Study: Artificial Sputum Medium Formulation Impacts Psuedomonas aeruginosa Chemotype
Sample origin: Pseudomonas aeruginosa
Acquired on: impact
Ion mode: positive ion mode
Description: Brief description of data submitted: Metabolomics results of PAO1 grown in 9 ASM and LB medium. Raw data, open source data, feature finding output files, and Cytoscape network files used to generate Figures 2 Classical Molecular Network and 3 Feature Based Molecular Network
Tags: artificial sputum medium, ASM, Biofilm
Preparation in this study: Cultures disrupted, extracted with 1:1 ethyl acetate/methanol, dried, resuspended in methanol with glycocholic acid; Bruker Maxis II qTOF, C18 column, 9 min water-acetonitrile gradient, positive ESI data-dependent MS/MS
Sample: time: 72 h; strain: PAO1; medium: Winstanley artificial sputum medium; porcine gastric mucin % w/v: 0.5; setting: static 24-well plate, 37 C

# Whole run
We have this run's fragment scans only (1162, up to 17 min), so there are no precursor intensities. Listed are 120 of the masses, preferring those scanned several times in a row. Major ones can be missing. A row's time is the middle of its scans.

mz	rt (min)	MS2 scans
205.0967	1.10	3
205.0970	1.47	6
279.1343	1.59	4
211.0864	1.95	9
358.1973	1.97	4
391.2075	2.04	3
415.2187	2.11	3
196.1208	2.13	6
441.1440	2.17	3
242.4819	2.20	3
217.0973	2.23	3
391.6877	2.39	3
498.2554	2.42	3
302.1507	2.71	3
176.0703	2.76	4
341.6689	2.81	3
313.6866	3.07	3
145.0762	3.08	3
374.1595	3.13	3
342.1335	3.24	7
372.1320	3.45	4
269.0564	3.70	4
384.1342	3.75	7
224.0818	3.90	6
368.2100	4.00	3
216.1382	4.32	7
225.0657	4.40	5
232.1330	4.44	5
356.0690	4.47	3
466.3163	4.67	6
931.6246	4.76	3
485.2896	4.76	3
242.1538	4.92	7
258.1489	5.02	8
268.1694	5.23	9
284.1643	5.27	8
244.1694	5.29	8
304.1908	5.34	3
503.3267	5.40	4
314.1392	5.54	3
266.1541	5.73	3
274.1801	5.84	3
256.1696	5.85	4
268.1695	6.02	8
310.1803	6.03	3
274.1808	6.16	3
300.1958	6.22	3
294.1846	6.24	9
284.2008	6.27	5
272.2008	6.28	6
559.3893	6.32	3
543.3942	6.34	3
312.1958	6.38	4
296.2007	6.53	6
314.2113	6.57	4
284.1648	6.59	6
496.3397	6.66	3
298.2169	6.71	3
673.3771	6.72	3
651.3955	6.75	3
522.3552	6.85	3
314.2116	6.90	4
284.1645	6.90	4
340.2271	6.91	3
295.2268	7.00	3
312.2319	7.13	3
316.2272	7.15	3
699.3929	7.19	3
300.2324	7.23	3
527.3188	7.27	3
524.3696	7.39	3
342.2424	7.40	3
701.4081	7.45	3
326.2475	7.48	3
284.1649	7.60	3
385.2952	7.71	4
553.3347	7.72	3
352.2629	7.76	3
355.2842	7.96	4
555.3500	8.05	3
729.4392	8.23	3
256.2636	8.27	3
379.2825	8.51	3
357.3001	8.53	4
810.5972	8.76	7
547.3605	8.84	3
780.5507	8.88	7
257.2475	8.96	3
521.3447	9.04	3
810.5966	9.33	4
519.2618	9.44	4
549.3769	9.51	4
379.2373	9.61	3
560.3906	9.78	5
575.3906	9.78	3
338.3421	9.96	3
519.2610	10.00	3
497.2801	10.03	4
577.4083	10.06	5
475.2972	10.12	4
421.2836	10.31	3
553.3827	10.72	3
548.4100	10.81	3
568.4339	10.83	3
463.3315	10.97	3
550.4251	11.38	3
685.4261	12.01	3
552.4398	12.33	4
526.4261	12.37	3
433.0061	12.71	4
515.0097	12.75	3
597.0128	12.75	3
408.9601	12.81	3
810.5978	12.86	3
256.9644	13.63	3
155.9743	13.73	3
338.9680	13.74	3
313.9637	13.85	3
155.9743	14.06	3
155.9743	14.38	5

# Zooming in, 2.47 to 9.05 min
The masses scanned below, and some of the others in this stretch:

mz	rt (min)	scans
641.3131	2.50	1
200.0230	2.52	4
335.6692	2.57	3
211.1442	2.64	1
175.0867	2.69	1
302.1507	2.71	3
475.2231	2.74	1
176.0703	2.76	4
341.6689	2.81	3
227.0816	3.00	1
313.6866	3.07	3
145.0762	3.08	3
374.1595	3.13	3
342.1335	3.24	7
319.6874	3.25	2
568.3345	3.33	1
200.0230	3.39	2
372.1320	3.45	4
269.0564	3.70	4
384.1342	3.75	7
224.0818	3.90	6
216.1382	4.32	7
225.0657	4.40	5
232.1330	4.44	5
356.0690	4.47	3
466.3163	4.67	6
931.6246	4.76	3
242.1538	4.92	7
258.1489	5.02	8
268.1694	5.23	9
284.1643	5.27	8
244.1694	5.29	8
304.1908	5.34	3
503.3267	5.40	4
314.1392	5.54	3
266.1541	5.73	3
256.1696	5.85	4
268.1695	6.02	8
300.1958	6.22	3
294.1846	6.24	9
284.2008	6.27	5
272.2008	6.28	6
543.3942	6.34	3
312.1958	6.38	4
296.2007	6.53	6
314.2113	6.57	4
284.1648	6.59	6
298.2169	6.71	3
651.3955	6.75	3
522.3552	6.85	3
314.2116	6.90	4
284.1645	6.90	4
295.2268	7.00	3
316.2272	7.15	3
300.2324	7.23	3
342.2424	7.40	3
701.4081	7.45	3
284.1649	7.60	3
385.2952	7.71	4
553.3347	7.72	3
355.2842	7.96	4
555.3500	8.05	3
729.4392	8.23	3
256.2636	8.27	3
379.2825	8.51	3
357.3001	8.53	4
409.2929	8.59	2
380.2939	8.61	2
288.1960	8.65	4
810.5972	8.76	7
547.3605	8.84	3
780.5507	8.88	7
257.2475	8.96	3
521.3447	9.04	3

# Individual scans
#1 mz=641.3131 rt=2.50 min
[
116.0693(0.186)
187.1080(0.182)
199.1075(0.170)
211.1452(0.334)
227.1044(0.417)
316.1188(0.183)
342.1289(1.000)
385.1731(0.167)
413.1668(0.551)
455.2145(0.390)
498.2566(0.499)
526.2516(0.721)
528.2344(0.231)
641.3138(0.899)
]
Likely formula C28H44N6O11 ([M+H]+, ion C28H45N6O11+).
Candidates for C28H44N6O11 [M+H]+, with the chance of each:
CCC(C)C(N)C(=O)N1CCCC1C(=O)NC(CCC(=O)O)C(=O)NC(CC(=O)O)C(=O)NC(C)C(=O)N1CCCC1C(=O)O (in silico), p=0.12
not listed, p=0.88
Annotated peaks:
641.3138 C28H45N6O11+ (precursor)
528.2344 C27H34N3O8+
526.2516 C23H36N5O9+
455.2145 C20H31N4O8+
413.1668 C17H25N4O8+
227.1044 C11H11N6+
211.1452 C11H19N2O2+
199.1075 C9H15N2O3+
187.1080 C8H15N2O3+

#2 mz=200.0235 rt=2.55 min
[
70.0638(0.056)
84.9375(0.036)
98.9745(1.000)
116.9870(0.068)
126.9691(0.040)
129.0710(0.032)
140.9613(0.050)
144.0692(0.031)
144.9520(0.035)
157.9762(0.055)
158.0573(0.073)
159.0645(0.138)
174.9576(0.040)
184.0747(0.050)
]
Likely inorganic or metal-containing ion.

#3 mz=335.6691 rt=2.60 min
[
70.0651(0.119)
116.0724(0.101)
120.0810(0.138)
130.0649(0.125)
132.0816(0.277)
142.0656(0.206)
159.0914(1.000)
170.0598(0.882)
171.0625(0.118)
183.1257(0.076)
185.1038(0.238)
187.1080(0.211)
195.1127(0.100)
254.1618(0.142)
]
Fragments with one fitting formula: 132.0816 C9H10N+, 130.0649 C9H8N+, 120.0810 C8H10N+, 70.0651 C4H8N+. Formula: undetermined. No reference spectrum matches.

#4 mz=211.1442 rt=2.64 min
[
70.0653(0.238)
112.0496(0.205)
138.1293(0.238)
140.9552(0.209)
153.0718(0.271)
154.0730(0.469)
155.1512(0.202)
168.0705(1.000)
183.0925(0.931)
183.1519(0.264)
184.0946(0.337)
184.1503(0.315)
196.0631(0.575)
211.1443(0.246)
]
Tentative composition C11H19N2O2+. Some main peaks are unassigned, so the spectrum may be mixed.

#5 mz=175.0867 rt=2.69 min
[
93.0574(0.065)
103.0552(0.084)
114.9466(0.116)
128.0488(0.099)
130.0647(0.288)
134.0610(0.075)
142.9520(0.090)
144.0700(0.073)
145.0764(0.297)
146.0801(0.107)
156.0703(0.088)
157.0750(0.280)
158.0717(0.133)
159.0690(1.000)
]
Tentative composition C10H11N2O+.

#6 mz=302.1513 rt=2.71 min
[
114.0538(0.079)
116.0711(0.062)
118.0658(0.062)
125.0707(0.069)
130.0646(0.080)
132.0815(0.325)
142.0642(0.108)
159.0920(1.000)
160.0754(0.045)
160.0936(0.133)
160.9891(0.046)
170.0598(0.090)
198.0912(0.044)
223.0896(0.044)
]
[M+H]+ of C16H19N3O3; probably trp-pro, NC(Cc1c[nH]c2ccccc12)C(=O)N1CCCC1C(=O)O or a near isomer.
Annotated peaks:
198.0912 C13H12NO+
170.0598 C11H8NO+
160.0754 C10H10NO+
159.0920 C10H11N2+
142.0642 C10H8N+
132.0815 C9H10N+
130.0646 C9H8N+
125.0707 C6H9N2O+
118.0658 C8H8N+
116.0711 C5H10NO2+

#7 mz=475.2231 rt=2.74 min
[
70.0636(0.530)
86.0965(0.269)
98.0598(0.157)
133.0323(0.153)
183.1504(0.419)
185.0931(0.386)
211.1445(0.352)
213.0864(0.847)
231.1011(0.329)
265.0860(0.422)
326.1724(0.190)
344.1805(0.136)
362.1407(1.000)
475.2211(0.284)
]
Likely formula C20H34N4O7S ([M+H]+, ion C20H35N4O7S+).
Candidates for C20H34N4O7S [M+H]+, with the chance of each:
CCC(C)C(N)C(=O)N1CCCC1C(=O)NC(CC(=O)O)C(=O)NC(CCSC)C(=O)O (in silico), p=0.08
CSCCC(NC(=O)C(CC(=O)O)NC(=O)C1CCCN1C(=O)C(N)CC(C)C)C(=O)O (in silico), p=0.03
not listed, p=0.89
Annotated peaks:
475.2211 C20H35N4O7S+ (precursor)
362.1407 C19H24NO4S+
231.1011 C14H15O3+
213.0864 C9H13N2O4+
211.1445 C11H19N2O2+
185.0931 C8H13N2O3+
133.0323 C5H9O2S+
98.0598 C5H8NO+
86.0965 C5H12N+

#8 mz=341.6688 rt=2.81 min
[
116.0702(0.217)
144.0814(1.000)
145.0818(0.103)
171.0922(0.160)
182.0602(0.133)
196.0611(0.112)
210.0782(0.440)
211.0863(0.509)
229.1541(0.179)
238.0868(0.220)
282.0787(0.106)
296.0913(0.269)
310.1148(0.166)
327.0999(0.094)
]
Fragments with one fitting formula: 116.0702 C5H10NO2+. Formula: undetermined. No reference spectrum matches.

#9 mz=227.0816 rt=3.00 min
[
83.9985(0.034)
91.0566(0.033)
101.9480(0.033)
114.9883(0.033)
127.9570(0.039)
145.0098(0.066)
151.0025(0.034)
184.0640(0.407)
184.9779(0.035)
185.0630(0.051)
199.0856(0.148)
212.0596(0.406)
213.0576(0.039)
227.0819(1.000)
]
Likely formula C13H10N2O2 ([M+H]+, ion C13H11N2O2+). A better scan would help confirm this.
Candidates for C13H10N2O2 [M+H]+, with the chance of each:
C[n+]1c2cc(O)ccc2nc2c([O-])cccc21 (in silico), p=0.06
6-Methoxyphenazin-1-ol, COc1cccc2nc3c(O)cccc3nc12, p=0.04
not listed, p=0.90
Annotated peaks:
227.0819 C13H11N2O2+ (precursor)
199.0856 C12H11N2O+
184.0640 C11H8N2O+•

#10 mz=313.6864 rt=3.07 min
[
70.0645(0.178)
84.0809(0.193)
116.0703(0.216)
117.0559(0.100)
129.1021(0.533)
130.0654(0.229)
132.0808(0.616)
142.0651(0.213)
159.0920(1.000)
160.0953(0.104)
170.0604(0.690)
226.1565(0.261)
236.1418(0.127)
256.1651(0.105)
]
Fragments with one fitting formula: 84.0809 C5H10N+, 70.0645 C4H8N+. Formula: undetermined. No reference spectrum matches.

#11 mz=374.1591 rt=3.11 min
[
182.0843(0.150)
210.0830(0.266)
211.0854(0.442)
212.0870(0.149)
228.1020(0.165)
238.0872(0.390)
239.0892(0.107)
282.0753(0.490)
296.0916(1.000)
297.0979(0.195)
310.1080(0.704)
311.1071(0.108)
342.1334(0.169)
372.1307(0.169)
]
Tentative composition C20H24NO6+.
Annotated peaks:
342.1334 C19H20NO5+
310.1080 C18H16NO4+
296.0916 C17H14NO4+
238.0872 C15H12NO2+
228.1020 C14H14NO2+

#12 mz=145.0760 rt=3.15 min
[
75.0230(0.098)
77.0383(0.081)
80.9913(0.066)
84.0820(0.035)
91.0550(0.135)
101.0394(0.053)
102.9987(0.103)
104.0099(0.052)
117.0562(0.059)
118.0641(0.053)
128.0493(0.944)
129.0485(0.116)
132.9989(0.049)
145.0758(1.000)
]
Likely formula C9H8N2 ([M+H]+, ion C9H9N2+). A better scan would help confirm this.
Candidates for C9H8N2 [M+H]+, with the chance of each:
2-aminoquinoline, Nc1ccc2ccccc2n1, p=0.29
3-Aminoquinoline, Nc1cnc2ccccc2c1, p=0.05
4-Aminoquinoline, Nc1ccnc2ccccc12, p=0.05
not listed, p=0.61
Annotated peaks:
145.0758 C9H9N2+ (precursor)
128.0493 C9H6N+
118.0641 C8H8N+
101.0394 C8H5+
91.0550 C7H7+
77.0383 C6H5+

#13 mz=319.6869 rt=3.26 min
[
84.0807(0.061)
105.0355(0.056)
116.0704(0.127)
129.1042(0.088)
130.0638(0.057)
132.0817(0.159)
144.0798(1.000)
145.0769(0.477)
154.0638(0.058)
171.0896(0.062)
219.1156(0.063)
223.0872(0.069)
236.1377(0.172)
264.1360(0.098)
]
Fragments with one fitting formula: 116.0704 C5H10NO2+, 84.0807 C5H10N+. Formula: undetermined. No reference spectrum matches.

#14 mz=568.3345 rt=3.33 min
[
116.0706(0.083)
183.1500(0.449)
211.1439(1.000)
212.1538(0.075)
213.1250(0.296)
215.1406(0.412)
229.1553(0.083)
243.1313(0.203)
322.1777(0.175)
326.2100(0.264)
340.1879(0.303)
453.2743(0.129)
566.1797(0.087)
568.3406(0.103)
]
Tentative composition C27H46N5O8+. A better scan would help confirm this.
Candidates for C27H45N5O8 [M+H]+, with the chance of each:
CCC(C)C(NC(=O)C1CCCN1)C(=O)NC(CCC(=O)O)C(=O)NC(CC(C)C)C(=O)N1CCCC1C(=O)O (in silico), p=0.07
CC(C)CC(NC(=O)C1CCCN1C(=O)C(CCC(=O)O)NC(=O)C(CC(C)C)NC(=O)C1CCCN1)C(=O)O (in silico), p=0.03
not listed, p=0.90
Annotated peaks:
568.3406 C27H46N5O8+ (precursor)
243.1313 C6H19N4O6+
229.1553 C11H21N2O3+
215.1406 C13H17N3+•
213.1250 C13H15N3+•
211.1439 C11H19N2O2+
183.1500 C10H19N2O+
116.0706 C5H10NO2+

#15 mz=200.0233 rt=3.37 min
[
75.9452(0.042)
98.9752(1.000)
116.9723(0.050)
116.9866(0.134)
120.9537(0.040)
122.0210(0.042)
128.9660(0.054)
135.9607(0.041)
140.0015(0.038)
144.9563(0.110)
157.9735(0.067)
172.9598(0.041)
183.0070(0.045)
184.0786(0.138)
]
Likely inorganic or metal-containing ion.

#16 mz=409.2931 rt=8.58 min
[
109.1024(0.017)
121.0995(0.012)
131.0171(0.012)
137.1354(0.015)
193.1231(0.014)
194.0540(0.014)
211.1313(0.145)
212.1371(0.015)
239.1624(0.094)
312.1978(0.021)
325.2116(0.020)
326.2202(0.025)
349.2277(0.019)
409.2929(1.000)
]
Tentative composition C22H42NaO5+. A better scan would help confirm this.
Annotated peaks:
409.2929 C22H42NaO5+ (precursor)
239.1624 C12H24NaO3+
211.1313 C10H20NaO3+
193.1231 C12H17O2+

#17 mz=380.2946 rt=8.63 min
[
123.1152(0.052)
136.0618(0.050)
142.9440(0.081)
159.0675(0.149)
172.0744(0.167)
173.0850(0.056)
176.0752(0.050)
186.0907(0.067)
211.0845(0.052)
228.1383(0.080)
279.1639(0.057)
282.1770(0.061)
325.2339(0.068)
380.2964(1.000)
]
Tentative composition C26H38NO+. A better scan would help confirm this.

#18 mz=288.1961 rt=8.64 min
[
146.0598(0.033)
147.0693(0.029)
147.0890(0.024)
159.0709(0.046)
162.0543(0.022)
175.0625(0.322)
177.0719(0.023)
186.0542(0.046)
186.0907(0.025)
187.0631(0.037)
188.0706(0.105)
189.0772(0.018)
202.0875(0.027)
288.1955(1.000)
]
The ion is C18H26NO2+. Likely class: Quinolines and derivatives. A better scan would help confirm this.
Annotated peaks:
288.1955 C18H26NO2+ (precursor)
188.0706 C11H10NO2+
186.0907 C12H12NO+
175.0625 C10H9NO2+•
162.0543 C9H8NO2+
146.0598 C9H8NO+

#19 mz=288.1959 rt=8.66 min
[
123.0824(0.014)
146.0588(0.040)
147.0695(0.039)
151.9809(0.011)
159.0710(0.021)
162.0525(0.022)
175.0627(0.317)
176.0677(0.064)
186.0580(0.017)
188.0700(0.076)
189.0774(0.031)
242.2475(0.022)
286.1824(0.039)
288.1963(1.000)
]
Tentative composition C18H26NO2+. A better scan would help confirm this.
Annotated peaks:
288.1963 C18H26NO2+ (precursor)
188.0700 C11H10NO2+
175.0627 C10H9NO2+•

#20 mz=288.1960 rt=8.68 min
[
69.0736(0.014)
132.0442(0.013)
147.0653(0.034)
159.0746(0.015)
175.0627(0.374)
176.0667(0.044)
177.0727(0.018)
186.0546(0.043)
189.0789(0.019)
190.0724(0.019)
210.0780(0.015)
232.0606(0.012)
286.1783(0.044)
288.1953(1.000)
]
Tentative composition C18H26NO2+. A better scan would help confirm this.
Annotated peaks:
288.1953 C18H26NO2+ (precursor)
175.0627 C10H9NO2+•

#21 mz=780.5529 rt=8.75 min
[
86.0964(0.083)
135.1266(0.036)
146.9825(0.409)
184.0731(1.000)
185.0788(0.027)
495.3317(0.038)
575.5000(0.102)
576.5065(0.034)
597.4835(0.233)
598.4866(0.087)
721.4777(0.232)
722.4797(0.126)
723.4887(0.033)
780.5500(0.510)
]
Tentative composition C42H80NNaO8P+.
Annotated peaks:
780.5500 C42H80NNaO8P+ (precursor)
721.4777 C39H71NaO8P+
146.9825 C2H5NaO4P+
86.0964 C5H12N+

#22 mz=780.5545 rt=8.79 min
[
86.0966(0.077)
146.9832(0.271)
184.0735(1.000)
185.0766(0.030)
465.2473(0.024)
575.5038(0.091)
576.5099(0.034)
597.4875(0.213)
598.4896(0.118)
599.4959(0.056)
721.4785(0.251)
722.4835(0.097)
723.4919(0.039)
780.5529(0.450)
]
Tentative composition C42H80NNaO8P+. Likely class: Glycerophospholipids.
Annotated peaks:
780.5529 C42H80NNaO8P+ (precursor)
721.4785 C39H71NaO8P+
598.4896 C33H70NNaO4P+
146.9832 C4H4O4P+
86.0966 C5H12N+

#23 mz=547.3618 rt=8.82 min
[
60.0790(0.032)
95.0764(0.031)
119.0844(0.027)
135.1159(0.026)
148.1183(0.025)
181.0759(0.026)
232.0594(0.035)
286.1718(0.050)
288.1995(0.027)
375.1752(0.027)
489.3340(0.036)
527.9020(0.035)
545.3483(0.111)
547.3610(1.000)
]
Tentative composition C30H52NaO7+. This ion alone may not settle the call.

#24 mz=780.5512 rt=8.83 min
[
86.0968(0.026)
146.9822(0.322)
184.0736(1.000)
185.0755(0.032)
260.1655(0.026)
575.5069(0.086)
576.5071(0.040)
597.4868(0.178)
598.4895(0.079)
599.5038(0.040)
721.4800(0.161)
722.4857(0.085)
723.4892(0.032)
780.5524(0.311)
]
Tentative composition C42H80NNaO8P+. Likely class: Glycerophospholipids.
Annotated peaks:
780.5524 C42H80NNaO8P+ (precursor)
721.4800 C39H71NaO8P+
146.9822 C2H5NaO4P+

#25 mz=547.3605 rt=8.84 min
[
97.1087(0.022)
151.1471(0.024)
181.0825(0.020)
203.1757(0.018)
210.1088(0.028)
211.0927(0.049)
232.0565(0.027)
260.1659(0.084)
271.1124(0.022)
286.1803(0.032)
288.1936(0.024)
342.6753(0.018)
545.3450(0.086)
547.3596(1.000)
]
The ion is C30H52NaO7+. This ion alone may not settle the call.

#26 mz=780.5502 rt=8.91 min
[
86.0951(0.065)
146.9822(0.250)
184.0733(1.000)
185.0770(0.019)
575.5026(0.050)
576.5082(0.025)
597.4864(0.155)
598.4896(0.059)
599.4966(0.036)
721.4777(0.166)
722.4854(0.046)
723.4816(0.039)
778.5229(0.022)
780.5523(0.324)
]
Tentative composition C42H80NNaO8P+. Likely class: Glycerophospholipids.
Annotated peaks:
780.5523 C42H80NNaO8P+ (precursor)
721.4777 C39H71NaO8P+
146.9822 C2H5NaO4P+

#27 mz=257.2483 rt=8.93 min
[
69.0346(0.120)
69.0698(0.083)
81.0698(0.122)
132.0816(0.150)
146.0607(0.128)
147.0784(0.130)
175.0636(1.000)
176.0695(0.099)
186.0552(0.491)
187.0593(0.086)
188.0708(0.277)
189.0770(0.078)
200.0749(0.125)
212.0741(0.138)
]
Tentative composition C16H33O2+. A better scan would help confirm this. Some main peaks are unassigned, so the spectrum may be mixed.

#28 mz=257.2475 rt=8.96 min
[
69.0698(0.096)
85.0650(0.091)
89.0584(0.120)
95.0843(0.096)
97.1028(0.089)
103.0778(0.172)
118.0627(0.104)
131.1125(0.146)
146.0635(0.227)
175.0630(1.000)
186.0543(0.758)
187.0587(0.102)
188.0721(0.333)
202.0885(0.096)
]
Tentative composition C16H33O2+. A better scan would help confirm this. Some main peaks are unassigned, so the spectrum may be mixed.

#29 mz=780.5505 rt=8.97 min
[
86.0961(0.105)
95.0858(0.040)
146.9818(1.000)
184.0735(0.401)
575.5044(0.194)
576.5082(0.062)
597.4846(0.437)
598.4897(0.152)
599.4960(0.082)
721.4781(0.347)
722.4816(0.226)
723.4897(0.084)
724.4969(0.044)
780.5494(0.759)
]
Likely formula C42H80NO8P ([M+Na]+, ion C42H80NNaO8P+). Likely class: Glycerophospholipids.
Annotated peaks:
780.5494 C42H80NNaO8P+ (precursor)
723.4897 C39H73NaO8P+
722.4816 C39H72NaO8P+•
721.4781 C39H71NaO8P+
575.5044 C37H67O4+
146.9818 C2H5NaO4P+
95.0858 C7H11+
86.0961 C5H12N+

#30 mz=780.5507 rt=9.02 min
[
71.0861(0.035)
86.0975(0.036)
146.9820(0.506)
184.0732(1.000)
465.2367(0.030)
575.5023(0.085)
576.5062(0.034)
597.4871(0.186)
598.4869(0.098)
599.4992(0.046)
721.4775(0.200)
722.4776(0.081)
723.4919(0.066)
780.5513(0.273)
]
Tentative composition C42H80NNaO8P+. Likely class: Glycerophospholipids.
Annotated peaks:
780.5513 C42H80NNaO8P+ (precursor)
723.4919 C39H73NaO8P+
721.4775 C39H71NaO8P+
599.4992 C37H68NaO4+
146.9820 C2H5NaO4P+

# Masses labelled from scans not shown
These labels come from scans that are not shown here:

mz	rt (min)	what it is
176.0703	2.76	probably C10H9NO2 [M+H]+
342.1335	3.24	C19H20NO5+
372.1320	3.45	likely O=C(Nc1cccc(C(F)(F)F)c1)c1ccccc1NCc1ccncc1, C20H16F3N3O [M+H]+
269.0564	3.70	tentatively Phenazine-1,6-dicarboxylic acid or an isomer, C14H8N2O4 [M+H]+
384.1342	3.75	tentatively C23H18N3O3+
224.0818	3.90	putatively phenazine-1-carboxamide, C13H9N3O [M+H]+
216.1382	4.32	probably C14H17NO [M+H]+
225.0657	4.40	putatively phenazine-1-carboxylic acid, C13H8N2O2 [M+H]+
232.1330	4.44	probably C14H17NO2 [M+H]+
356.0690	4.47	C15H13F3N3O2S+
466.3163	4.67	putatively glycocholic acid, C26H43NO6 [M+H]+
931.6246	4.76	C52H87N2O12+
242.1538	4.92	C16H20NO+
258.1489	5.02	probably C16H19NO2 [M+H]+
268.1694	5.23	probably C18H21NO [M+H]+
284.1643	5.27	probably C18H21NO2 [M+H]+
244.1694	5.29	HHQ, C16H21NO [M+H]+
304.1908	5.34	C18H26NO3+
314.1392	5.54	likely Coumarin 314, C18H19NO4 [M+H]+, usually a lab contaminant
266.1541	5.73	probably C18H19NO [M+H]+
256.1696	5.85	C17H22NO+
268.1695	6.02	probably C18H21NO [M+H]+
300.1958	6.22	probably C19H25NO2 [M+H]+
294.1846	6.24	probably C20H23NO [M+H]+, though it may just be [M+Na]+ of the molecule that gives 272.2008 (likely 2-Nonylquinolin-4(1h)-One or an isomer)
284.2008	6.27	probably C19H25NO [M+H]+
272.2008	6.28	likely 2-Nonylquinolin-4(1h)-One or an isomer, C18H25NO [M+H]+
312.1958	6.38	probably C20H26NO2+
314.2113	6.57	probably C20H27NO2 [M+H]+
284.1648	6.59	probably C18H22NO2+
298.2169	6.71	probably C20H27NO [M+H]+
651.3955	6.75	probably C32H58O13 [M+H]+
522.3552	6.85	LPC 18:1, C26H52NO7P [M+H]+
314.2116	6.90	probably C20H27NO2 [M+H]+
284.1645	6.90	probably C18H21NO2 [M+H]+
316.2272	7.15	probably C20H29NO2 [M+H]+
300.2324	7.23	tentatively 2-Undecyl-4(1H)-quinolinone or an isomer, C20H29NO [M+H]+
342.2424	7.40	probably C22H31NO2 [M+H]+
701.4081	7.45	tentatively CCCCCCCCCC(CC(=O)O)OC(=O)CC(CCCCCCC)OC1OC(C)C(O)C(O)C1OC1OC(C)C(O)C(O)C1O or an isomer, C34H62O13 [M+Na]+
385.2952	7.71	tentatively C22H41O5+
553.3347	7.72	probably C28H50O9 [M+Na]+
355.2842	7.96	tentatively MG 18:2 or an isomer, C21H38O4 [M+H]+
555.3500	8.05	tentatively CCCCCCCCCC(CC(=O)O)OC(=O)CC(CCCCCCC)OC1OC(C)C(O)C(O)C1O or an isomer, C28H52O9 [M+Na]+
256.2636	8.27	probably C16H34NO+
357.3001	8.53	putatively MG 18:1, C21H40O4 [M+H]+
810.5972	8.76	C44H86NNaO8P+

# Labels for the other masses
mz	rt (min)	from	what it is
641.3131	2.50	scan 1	probably C28H44N6O11 [M+H]+
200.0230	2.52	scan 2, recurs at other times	probably an inorganic or metal-containing ion (perhaps background, or a peak's tail)
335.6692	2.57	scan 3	unknown
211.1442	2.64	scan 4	tentatively C11H19N2O2+ (the spectrum may be mixed)
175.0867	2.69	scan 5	tentatively C10H11N2O+
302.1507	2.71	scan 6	likely trp-pro or an isomer, C16H19N3O3 [M+H]+
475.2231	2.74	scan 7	probably C20H34N4O7S [M+H]+
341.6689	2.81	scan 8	unknown
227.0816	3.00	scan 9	probably C13H10N2O2 [M+H]+
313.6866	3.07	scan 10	unknown
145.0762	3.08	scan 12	probably C9H8N2 [M+H]+
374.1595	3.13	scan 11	tentatively C20H24NO6+
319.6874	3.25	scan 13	unknown
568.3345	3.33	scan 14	tentatively C27H46N5O8+
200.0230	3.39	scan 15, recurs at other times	probably an inorganic or metal-containing ion (perhaps background, or a peak's tail)
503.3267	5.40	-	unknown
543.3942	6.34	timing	probably [2M+H]+ of the molecule that gives 272.2008 (likely 2-Nonylquinolin-4(1h)-One or an isomer)
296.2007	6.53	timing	probably [M+H-H2O]+ of the molecule that gives 314.2113 (C20H27NO2)
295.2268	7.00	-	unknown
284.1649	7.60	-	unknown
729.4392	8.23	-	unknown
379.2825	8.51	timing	probably [M+Na]+ of the molecule that gives 357.3001 (putatively MG 18:1)
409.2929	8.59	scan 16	tentatively C22H42NaO5+
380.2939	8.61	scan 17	tentatively C26H38NO+
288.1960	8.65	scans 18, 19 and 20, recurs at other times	probably C18H26NO2+ (perhaps background, or a peak's tail)
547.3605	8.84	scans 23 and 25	tentatively C30H52NaO7+
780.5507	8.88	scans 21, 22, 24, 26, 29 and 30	probably C42H80NO8P [M+Na]+
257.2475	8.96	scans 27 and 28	tentatively C16H33O2+ (the spectrum may be mixed)
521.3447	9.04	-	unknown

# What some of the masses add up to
- At 6.28 min, 2 masses probably come from one molecule, likely 2-Nonylquinolin-4(1h)-One or an isomer (C18H25NO): 272.2008 [M+H]+ and 543.3942 [2M+H]+.
- At 6.57 min, 2 masses probably come from one molecule, C20H27NO2: 314.2113 [M+H]+ and 296.2007 [M+H-H2O]+.
- At 8.53 min, 2 masses probably come from one molecule, putatively MG 18:1 (C21H40O4): 357.3001 [M+H]+ and 379.2825 [M+Na]+.